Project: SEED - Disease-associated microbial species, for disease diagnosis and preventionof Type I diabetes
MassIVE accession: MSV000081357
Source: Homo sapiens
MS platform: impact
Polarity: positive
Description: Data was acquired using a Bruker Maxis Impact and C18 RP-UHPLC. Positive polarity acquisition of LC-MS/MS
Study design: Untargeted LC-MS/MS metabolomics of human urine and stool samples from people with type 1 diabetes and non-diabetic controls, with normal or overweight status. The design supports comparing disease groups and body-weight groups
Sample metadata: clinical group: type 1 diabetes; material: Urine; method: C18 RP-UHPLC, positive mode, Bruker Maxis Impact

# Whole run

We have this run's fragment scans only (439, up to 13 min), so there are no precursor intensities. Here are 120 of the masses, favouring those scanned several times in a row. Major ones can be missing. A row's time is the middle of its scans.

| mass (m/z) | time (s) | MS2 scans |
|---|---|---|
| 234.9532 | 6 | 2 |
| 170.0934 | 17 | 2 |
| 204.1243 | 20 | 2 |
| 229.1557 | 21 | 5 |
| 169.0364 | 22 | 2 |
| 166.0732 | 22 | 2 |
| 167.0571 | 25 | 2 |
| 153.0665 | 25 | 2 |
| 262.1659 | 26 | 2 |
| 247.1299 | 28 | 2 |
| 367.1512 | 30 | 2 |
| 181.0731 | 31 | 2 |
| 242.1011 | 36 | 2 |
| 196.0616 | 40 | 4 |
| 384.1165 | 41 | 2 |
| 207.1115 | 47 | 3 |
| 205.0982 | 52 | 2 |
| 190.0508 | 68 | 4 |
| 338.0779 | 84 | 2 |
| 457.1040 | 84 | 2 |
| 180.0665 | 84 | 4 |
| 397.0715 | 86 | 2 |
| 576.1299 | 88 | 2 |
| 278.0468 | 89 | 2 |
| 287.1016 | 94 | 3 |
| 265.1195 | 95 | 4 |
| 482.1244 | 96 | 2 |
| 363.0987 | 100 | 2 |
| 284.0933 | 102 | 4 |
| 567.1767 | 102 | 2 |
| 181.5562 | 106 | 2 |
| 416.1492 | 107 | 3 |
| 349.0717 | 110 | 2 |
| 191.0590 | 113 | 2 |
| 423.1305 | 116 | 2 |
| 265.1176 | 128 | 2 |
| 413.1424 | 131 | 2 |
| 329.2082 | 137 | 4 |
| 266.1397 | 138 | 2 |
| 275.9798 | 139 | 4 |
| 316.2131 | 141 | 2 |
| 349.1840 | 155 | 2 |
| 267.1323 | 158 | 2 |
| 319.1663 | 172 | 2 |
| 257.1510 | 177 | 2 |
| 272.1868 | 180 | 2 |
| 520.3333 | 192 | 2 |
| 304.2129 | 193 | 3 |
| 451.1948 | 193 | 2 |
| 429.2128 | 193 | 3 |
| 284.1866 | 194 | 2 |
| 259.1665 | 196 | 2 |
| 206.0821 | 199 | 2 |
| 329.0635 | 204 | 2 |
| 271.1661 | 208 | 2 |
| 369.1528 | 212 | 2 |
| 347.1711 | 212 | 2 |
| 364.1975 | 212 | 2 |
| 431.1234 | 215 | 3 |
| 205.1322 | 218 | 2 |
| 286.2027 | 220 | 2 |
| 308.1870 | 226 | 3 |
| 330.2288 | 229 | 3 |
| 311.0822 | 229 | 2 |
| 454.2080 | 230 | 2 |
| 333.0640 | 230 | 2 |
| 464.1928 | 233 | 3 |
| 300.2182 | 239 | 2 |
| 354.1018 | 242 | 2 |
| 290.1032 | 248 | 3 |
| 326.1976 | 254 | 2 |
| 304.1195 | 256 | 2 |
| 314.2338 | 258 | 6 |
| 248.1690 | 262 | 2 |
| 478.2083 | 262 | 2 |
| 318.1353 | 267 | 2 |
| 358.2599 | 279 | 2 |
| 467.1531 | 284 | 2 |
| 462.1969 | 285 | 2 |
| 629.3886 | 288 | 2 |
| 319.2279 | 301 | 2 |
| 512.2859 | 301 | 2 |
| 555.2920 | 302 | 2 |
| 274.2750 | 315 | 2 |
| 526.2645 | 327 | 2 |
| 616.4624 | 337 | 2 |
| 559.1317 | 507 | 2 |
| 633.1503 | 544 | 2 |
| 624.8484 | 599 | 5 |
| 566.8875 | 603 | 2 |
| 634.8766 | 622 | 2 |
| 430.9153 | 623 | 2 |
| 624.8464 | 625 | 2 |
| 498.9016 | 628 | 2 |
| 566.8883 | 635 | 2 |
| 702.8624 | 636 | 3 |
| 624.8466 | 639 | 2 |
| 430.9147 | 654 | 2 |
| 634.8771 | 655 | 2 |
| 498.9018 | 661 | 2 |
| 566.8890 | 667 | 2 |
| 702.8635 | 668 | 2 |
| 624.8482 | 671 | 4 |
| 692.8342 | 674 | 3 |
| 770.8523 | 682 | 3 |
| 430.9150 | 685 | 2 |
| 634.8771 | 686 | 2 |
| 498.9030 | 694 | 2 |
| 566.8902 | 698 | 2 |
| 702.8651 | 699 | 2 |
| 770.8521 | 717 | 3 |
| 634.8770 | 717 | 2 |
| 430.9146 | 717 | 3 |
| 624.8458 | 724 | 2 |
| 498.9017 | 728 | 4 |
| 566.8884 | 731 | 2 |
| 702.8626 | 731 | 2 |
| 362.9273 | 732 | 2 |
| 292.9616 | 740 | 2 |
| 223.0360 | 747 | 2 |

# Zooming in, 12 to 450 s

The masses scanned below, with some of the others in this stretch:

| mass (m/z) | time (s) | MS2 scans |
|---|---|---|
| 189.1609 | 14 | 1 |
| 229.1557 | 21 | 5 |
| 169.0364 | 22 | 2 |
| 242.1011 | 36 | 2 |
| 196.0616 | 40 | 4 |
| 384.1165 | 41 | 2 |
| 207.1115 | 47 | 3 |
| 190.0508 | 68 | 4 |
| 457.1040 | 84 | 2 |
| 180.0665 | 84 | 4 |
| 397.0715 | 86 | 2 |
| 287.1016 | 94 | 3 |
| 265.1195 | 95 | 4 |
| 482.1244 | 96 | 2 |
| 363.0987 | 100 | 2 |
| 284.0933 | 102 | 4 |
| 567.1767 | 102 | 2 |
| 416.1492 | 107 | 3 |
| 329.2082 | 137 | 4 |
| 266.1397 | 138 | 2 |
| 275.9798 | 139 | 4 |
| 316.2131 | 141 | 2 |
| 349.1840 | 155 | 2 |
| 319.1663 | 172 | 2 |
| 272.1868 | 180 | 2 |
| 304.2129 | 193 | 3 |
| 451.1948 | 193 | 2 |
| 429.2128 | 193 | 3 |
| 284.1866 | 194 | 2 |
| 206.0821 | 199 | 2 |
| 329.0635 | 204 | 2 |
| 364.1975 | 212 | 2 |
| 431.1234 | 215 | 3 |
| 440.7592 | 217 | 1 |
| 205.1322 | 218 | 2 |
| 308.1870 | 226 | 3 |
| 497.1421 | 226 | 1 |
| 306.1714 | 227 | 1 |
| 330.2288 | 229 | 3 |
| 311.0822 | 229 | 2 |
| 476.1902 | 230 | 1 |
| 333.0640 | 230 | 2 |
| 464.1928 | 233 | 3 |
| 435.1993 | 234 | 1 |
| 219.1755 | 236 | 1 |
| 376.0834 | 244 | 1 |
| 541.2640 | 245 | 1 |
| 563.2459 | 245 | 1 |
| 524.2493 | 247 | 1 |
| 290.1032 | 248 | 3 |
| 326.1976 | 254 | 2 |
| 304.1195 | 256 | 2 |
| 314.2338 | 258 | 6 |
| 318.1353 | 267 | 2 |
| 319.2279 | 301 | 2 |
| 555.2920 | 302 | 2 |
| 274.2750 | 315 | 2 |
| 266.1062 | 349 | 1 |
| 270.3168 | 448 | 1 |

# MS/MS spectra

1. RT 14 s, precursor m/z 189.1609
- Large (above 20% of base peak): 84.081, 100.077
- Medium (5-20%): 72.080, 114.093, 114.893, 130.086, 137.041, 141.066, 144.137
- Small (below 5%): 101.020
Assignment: Ion formula C9H21N2O2+; adduct and structure open. Estimated probability 1.00. Likely class: Carboxylic acids and derivatives.
Peaks: 72.080 C4H10N+ | 84.081 C5H10N+ | 100.077 C5H10NO+ (loss of C4H11NO) | 114.093 C6H12NO+ (loss of C3H9NO) | 130.086 C6H12NO2+ (loss of C3H9N) | 144.137 C8H18NO+ (loss of CH3NO)

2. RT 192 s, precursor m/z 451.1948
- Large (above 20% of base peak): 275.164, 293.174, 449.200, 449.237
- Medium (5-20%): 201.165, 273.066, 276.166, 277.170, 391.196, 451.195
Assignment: C21H32NaO9+; most likely C21H32O9 as [M+Na]+. No structure assigned. This ion alone may not settle the call. Estimated probability 0.90.
Peaks: 201.165 C15H21+ | 275.164 C15H24NaO3+ | 451.195 C21H32NaO9+ (precursor)

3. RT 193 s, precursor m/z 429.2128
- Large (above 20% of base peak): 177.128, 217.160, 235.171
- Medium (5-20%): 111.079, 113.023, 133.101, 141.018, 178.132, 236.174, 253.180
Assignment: Appears at about the same time as scan 2, and the two masses fit one molecule, C21H32O9, as [M+Na]+ there and [M+H]+ here. The ion is then C21H33O9+.
Peaks: 111.079 C7H11O+ | 113.023 C5H5O3+ | 133.101 C10H13+ | 141.018 C6H5O4+ | 177.128 C12H17O+ | 217.160 C15H21O+ | 235.171 C15H23O2+ | 253.180 C15H25O3+

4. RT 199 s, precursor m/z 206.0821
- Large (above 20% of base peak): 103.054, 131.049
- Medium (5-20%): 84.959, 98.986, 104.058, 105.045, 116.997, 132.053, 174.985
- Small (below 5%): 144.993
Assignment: Level 2: N-Cinnamoylglycine | C11H11NO3 | [M+H]+ | O=C(O)CN=C(O)C=Cc1ccccc1. Belongs to Carboxylic acids and derivatives.
Peaks: 103.054 C8H7+ | 131.049 C9H7O+ (loss of C2H5NO2)

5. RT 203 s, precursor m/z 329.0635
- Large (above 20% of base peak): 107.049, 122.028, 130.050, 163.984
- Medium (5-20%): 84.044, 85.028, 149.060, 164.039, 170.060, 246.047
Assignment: C13H17N2O4S2+; most likely C13H16N2O4S2 as [M+H]+. No structure assigned. Estimated probability 0.90. Likely class: Carboxylic acids and derivatives. This scan alone may not settle the call.
Peaks: 84.044 C4H6NO+ | 85.028 C4H5O2+ | 107.049 C7H7O+ | 122.028 C3H8NO2S+ | 130.050 C5H8NO3+ | 149.060 C9H9O2+ | 163.984 C4H6NO2S2+ | 164.039 C5H10NO3S+ | 170.060 C11H8NO+

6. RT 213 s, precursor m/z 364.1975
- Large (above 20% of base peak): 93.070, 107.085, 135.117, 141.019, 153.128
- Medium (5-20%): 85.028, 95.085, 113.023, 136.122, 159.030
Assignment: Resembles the [M+NH4]+ spectrum of 2-(hydroxymethyl)-6-[4-(hydroxymethyl)-1-propan-2-ylcyclohex-3-en-1-yl]oxyoxane-3,4,5-triol (CC(C)C1(OC2OC(CO)C(O)C(O)C2O)CC=C(CO)CC1, m/z 350.2173); the precursor differs by +O -H2. 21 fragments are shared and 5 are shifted. So [M+NH4]+ of C16H26O8. Reads as CH2 oxidized to a carbonyl. Treat the relationship as a lead only.
Peaks: 85.028 C4H5O2+ | 93.070 C7H9+ | 95.085 C7H11+ | 107.085 C8H11+ | 135.117 C10H15+ | 141.019 C6H5O4+ | 153.128 C10H17O+ | 159.030 C6H7O5+

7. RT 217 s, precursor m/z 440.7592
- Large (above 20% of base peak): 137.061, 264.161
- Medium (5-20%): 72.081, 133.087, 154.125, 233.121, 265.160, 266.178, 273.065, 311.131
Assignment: Fragments with one fitting formula: 154.125 C9H16NO+, 72.081 C4H10N+.

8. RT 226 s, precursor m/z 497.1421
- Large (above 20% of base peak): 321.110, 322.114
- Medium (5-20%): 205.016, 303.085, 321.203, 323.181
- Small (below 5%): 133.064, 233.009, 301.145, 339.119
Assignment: C24H26NaO10+; most likely C24H26O10 as [M+Na]+. No structure assigned. Estimated probability 0.86. Likely class: Lignan glycosides. This ion alone may not settle the call.
Peaks: 321.110 C18H18NaO4+ | 339.119 C18H20NaO5+

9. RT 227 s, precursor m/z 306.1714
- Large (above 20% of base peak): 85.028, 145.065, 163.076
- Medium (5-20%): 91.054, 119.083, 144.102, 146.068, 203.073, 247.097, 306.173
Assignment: Ion formula C17H24NO4+; adduct and structure open. Estimated probability 1.00.
Peaks: 85.028 C4H5O2+ | 91.054 C7H7+ | 144.102 C7H14NO2+ | 145.065 C10H9O+ | 163.076 C10H11O2+ | 247.097 C14H15O4+ (loss of C3H9N) | 306.173 C17H24NO4+ (precursor)

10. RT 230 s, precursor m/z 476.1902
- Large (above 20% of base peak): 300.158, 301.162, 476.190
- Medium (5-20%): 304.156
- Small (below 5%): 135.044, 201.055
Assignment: C22H31NNaO9+; most likely C22H31NO9 as [M+Na]+. No structure assigned. Estimated probability 0.92. Likely class: Organooxygen compounds. This ion alone may not settle the call.
Peaks: 201.055 C12H9O3+ | 300.158 C16H23NNaO3+ | 476.190 C22H31NNaO9+ (precursor)

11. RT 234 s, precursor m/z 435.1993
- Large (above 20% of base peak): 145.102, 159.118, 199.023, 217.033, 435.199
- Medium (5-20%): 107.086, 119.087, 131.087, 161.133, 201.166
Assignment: C21H32NaO8+; most likely C21H32O8 as [M+Na]+. No structure assigned. Estimated probability 0.95.
Peaks: 107.086 C8H11+ | 119.087 C9H11+ | 131.087 C10H11+ | 145.102 C11H13+ | 159.118 C12H15+ | 161.133 C12H17+ | 201.166 C15H21+ | 435.199 C21H32NaO8+ (precursor)

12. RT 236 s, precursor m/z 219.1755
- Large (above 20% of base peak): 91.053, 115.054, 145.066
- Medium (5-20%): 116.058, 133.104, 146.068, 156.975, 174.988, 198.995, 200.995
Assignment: Ion formula probably C15H23O+. Some main peaks are unassigned, so the spectrum may be mixed.

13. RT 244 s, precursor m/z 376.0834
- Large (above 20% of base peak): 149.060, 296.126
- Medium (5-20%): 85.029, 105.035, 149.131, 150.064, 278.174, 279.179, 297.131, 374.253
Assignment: C16H19NNaO6S+; most likely C16H19NO6S as [M+Na]+. No structure assigned. This ion alone may not settle the call. Estimated probability 0.93.
Peaks: 85.029 C4H5O2+ | 149.060 C9H9O2+ | 296.126 C16H19NNaO3+ (loss of SO3)

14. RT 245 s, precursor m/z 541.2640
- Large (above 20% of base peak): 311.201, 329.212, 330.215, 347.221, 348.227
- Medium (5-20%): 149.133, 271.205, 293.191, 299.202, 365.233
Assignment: Tentatively CC12CCC(OC3OC(C(=O)O)C(O)C(O)C3O)CC1CCC1C2C(=O)CC2(C)C1CCC2(O)C(=O)CO or a related isomer (C27H40O11, [M+H]+). Estimated probability 0.51. Likely class: Steroids and steroid derivatives.
Ranked candidates for C27H40O11 [M+H]+: CC12CCC(OC3OC(C(=O)O)C(O)C(O)C3O)CC1CCC1C2C(=O)CC2(C)C1CCC2(O)C(=O)CO: 0.33 | CC12CCC(O)CC1CCC1C2C(=O)CC2(C)C1CCC2(O)C(=O)COC1OC(C(=O)O)C(O)C(O)C1O: 0.23 | none of these: 0.44
Peaks: 149.133 C11H17+ | 271.205 C19H27O+ | 293.191 C21H25O+ | 299.202 C20H27O2+ | 311.201 C21H27O2+ | 329.212 C21H29O3+ | 347.221 C21H31O4+ | 365.233 C21H33O5+

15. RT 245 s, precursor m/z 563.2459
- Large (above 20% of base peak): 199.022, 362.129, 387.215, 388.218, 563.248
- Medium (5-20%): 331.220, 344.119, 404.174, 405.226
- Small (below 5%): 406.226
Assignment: Comes out with scan 14, and together they fit one molecule, C27H40O11, as [M+H]+ there and [M+Na]+ here. The ion is then C27H40NaO11+.
Ranked candidates for C27H40O11 [M+Na]+: Tetrahydroaldosterone-3-glucuronide, CC12CCC(OC3OC(C(=O)O)C(O)C(O)C3O)CC1CCC1C2C2CC3(C(O)O2)C(C(=O)CO)CCC13: 0.16 | CC12CCC(O)CC1CCC1C2C(=O)CC2(C)C1CCC2(O)C(=O)COC1OC(C(=O)O)C(O)C(O)C1O: 0.12 | none of these: 0.72
Peaks: 387.215 C21H32NaO5+ | 563.248 C27H40NaO11+ (precursor)

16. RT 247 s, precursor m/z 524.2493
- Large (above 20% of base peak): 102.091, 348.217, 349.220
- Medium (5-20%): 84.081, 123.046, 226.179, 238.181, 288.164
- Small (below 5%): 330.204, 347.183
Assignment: C26H38NO10+; most likely C26H37NO10 as [M+H]+. No structure assigned. Estimated probability 0.70.
Peaks: 84.081 C5H10N+ | 102.091 C5H12NO+ | 123.046 C7H7O2+ | 226.179 C13H24NO2+ | 238.181 C14H24NO2+ | 348.217 C20H30NO4+

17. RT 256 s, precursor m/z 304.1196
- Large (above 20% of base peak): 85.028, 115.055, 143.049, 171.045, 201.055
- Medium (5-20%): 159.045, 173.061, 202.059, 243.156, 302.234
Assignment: Ion formula C16H18NO5+; adduct and structure open. Estimated probability 1.00.
Peaks: 85.028 C4H5O2+ | 115.055 C9H7+ | 143.049 C10H7O+ | 159.045 C10H7O2+ | 171.045 C11H7O2+ | 173.061 C11H9O2+ | 201.055 C12H9O3+

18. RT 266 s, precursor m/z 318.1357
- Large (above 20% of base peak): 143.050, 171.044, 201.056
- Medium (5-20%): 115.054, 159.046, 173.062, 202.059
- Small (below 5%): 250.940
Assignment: Ion formula C17H20NO5+; adduct and structure open. Estimated probability 1.00.
Peaks: 115.054 C9H7+ | 143.050 C10H7O+ | 159.046 C10H7O2+ | 171.044 C11H7O2+ | 173.062 C11H9O2+ | 201.056 C12H9O3+

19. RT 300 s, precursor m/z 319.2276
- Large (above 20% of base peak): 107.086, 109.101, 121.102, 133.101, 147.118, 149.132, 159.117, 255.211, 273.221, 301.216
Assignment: Ion formula C20H31O3+; adduct and structure open. Estimated probability 1.00. Likely class: Prenol lipids.
Peaks: 107.086 C8H11+ | 109.101 C8H13+ | 121.102 C9H13+ | 133.101 C10H13+ | 147.118 C11H15+ | 149.132 C11H17+ | 159.117 C12H15+ | 255.211 C19H27+ (loss of CH2O2 + H2O) | 273.221 C19H29O+ (loss of CH2O2) | 301.216 C20H29O2+ (loss of H2O)

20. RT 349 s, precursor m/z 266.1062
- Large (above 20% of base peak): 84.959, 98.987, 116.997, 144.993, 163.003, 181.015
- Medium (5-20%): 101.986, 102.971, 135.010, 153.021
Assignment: Reads as calcium adduct ion (CaC7H20N3O5+). Estimated probability 0.54.

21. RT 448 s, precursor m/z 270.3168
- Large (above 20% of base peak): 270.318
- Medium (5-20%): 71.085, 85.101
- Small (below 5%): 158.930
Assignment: Ion formula C18H40N+; adduct and structure open. Estimated probability 1.00. Likely class: Organonitrogen compounds.
Peaks: 71.085 C5H11+ | 85.101 C6H13+ | 270.318 C18H40N+ (precursor)

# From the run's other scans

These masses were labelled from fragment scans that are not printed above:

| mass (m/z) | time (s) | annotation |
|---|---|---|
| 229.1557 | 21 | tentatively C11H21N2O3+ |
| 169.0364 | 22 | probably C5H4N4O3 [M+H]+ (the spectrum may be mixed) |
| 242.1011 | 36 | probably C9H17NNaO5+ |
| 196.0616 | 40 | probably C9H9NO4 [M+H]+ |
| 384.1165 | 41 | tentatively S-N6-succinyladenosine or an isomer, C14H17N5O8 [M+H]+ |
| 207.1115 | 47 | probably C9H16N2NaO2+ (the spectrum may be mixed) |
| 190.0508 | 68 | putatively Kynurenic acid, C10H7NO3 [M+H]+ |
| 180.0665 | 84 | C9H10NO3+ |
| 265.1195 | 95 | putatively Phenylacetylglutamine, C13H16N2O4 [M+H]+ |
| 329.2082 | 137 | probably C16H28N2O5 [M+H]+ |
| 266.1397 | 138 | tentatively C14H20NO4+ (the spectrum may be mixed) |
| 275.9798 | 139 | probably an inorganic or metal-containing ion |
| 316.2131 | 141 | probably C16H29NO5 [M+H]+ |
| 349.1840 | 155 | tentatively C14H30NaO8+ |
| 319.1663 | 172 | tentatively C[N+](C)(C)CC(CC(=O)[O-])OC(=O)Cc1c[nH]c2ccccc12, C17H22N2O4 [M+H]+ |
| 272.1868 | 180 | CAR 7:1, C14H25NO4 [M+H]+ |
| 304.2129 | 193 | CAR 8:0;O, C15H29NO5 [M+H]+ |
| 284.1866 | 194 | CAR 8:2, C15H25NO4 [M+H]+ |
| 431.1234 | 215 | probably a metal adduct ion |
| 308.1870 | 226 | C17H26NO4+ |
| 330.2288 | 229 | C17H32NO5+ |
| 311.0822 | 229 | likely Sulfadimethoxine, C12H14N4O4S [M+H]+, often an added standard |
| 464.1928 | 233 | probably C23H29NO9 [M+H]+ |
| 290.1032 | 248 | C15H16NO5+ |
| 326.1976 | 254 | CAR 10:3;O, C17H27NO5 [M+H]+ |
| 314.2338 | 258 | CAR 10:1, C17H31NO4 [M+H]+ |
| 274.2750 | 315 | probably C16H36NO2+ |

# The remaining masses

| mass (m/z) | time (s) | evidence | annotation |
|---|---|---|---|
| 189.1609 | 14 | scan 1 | C9H21N2O2+ |
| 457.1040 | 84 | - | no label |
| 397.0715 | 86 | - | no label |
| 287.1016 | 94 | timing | probably [M+Na]+ of the molecule that gives 265.1195 (putatively Phenylacetylglutamine) |
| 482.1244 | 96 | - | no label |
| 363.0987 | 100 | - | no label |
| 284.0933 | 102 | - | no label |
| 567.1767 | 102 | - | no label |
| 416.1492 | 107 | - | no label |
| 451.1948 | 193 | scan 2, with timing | probably [M+Na]+ of the molecule that gives 429.2128 (C21H32O9) |
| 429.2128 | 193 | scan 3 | probably C21H32O9 [M+H]+ |
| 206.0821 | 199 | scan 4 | putatively N-Cinnamoylglycine, C11H11NO3 [M+H]+ |
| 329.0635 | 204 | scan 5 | probably C13H16N2O4S2 [M+H]+ |
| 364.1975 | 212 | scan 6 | probably C16H26O8 [M+NH4]+ |
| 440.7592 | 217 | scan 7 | no label |
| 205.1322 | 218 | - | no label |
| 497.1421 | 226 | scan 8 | probably C24H26O10 [M+Na]+ |
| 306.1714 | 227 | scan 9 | C17H24NO4+ |
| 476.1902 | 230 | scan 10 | probably C22H31NO9 [M+Na]+ |
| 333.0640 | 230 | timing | probably [M+Na]+ of the molecule that gives 311.0822 (likely Sulfadimethoxine), often an added standard |
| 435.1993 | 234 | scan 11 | probably C21H32O8 [M+Na]+ |
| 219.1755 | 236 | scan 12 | tentatively C15H23O+ (the spectrum may be mixed) |
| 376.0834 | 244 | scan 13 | probably C16H19NO6S [M+Na]+ |
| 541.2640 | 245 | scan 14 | tentatively CC12CCC(OC3OC(C(=O)O)C(O)C(O)C3O)CC1CCC1C2C(=O)CC2(C)C1CCC2(O)C(=O)CO or an isomer, C27H40O11 [M+H]+ |
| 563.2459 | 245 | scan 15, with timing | probably [M+Na]+ of the molecule that gives 541.2640 (C27H40O11) |
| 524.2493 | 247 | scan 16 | probably C26H37NO10 [M+H]+ |
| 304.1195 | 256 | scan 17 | C16H18NO5+ |
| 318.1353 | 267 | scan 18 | C17H20NO5+ |
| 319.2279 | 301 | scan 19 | C20H31O3+ |
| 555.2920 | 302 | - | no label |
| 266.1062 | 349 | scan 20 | probably a calcium adduct ion |
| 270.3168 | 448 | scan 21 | C18H40N+ |

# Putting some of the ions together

- At 95 s, 2 masses probably come from one molecule, putatively Phenylacetylglutamine (C13H16N2O4): 265.1195 [M+H]+ and 287.1016 [M+Na]+.
- At 193 s, 2 masses probably come from one molecule, C21H32O9: 429.2128 [M+H]+ and 451.1948 [M+Na]+.
- At 229 s, 2 masses probably come from one molecule, likely Sulfadimethoxine (C12H14N4O4S), often an added standard: 311.0822 [M+H]+ and 333.0640 [M+Na]+.
- At 245 s, 2 masses probably come from one molecule, tentatively CC12CCC(OC3OC(C(=O)O)C(O)C(O)C3O)CC1CCC1C2C(=O)CC2(C)C1CCC2(O)C(=O)CO or an isomer (C27H40O11): 541.2640 [M+H]+ and 563.2459 [M+Na]+.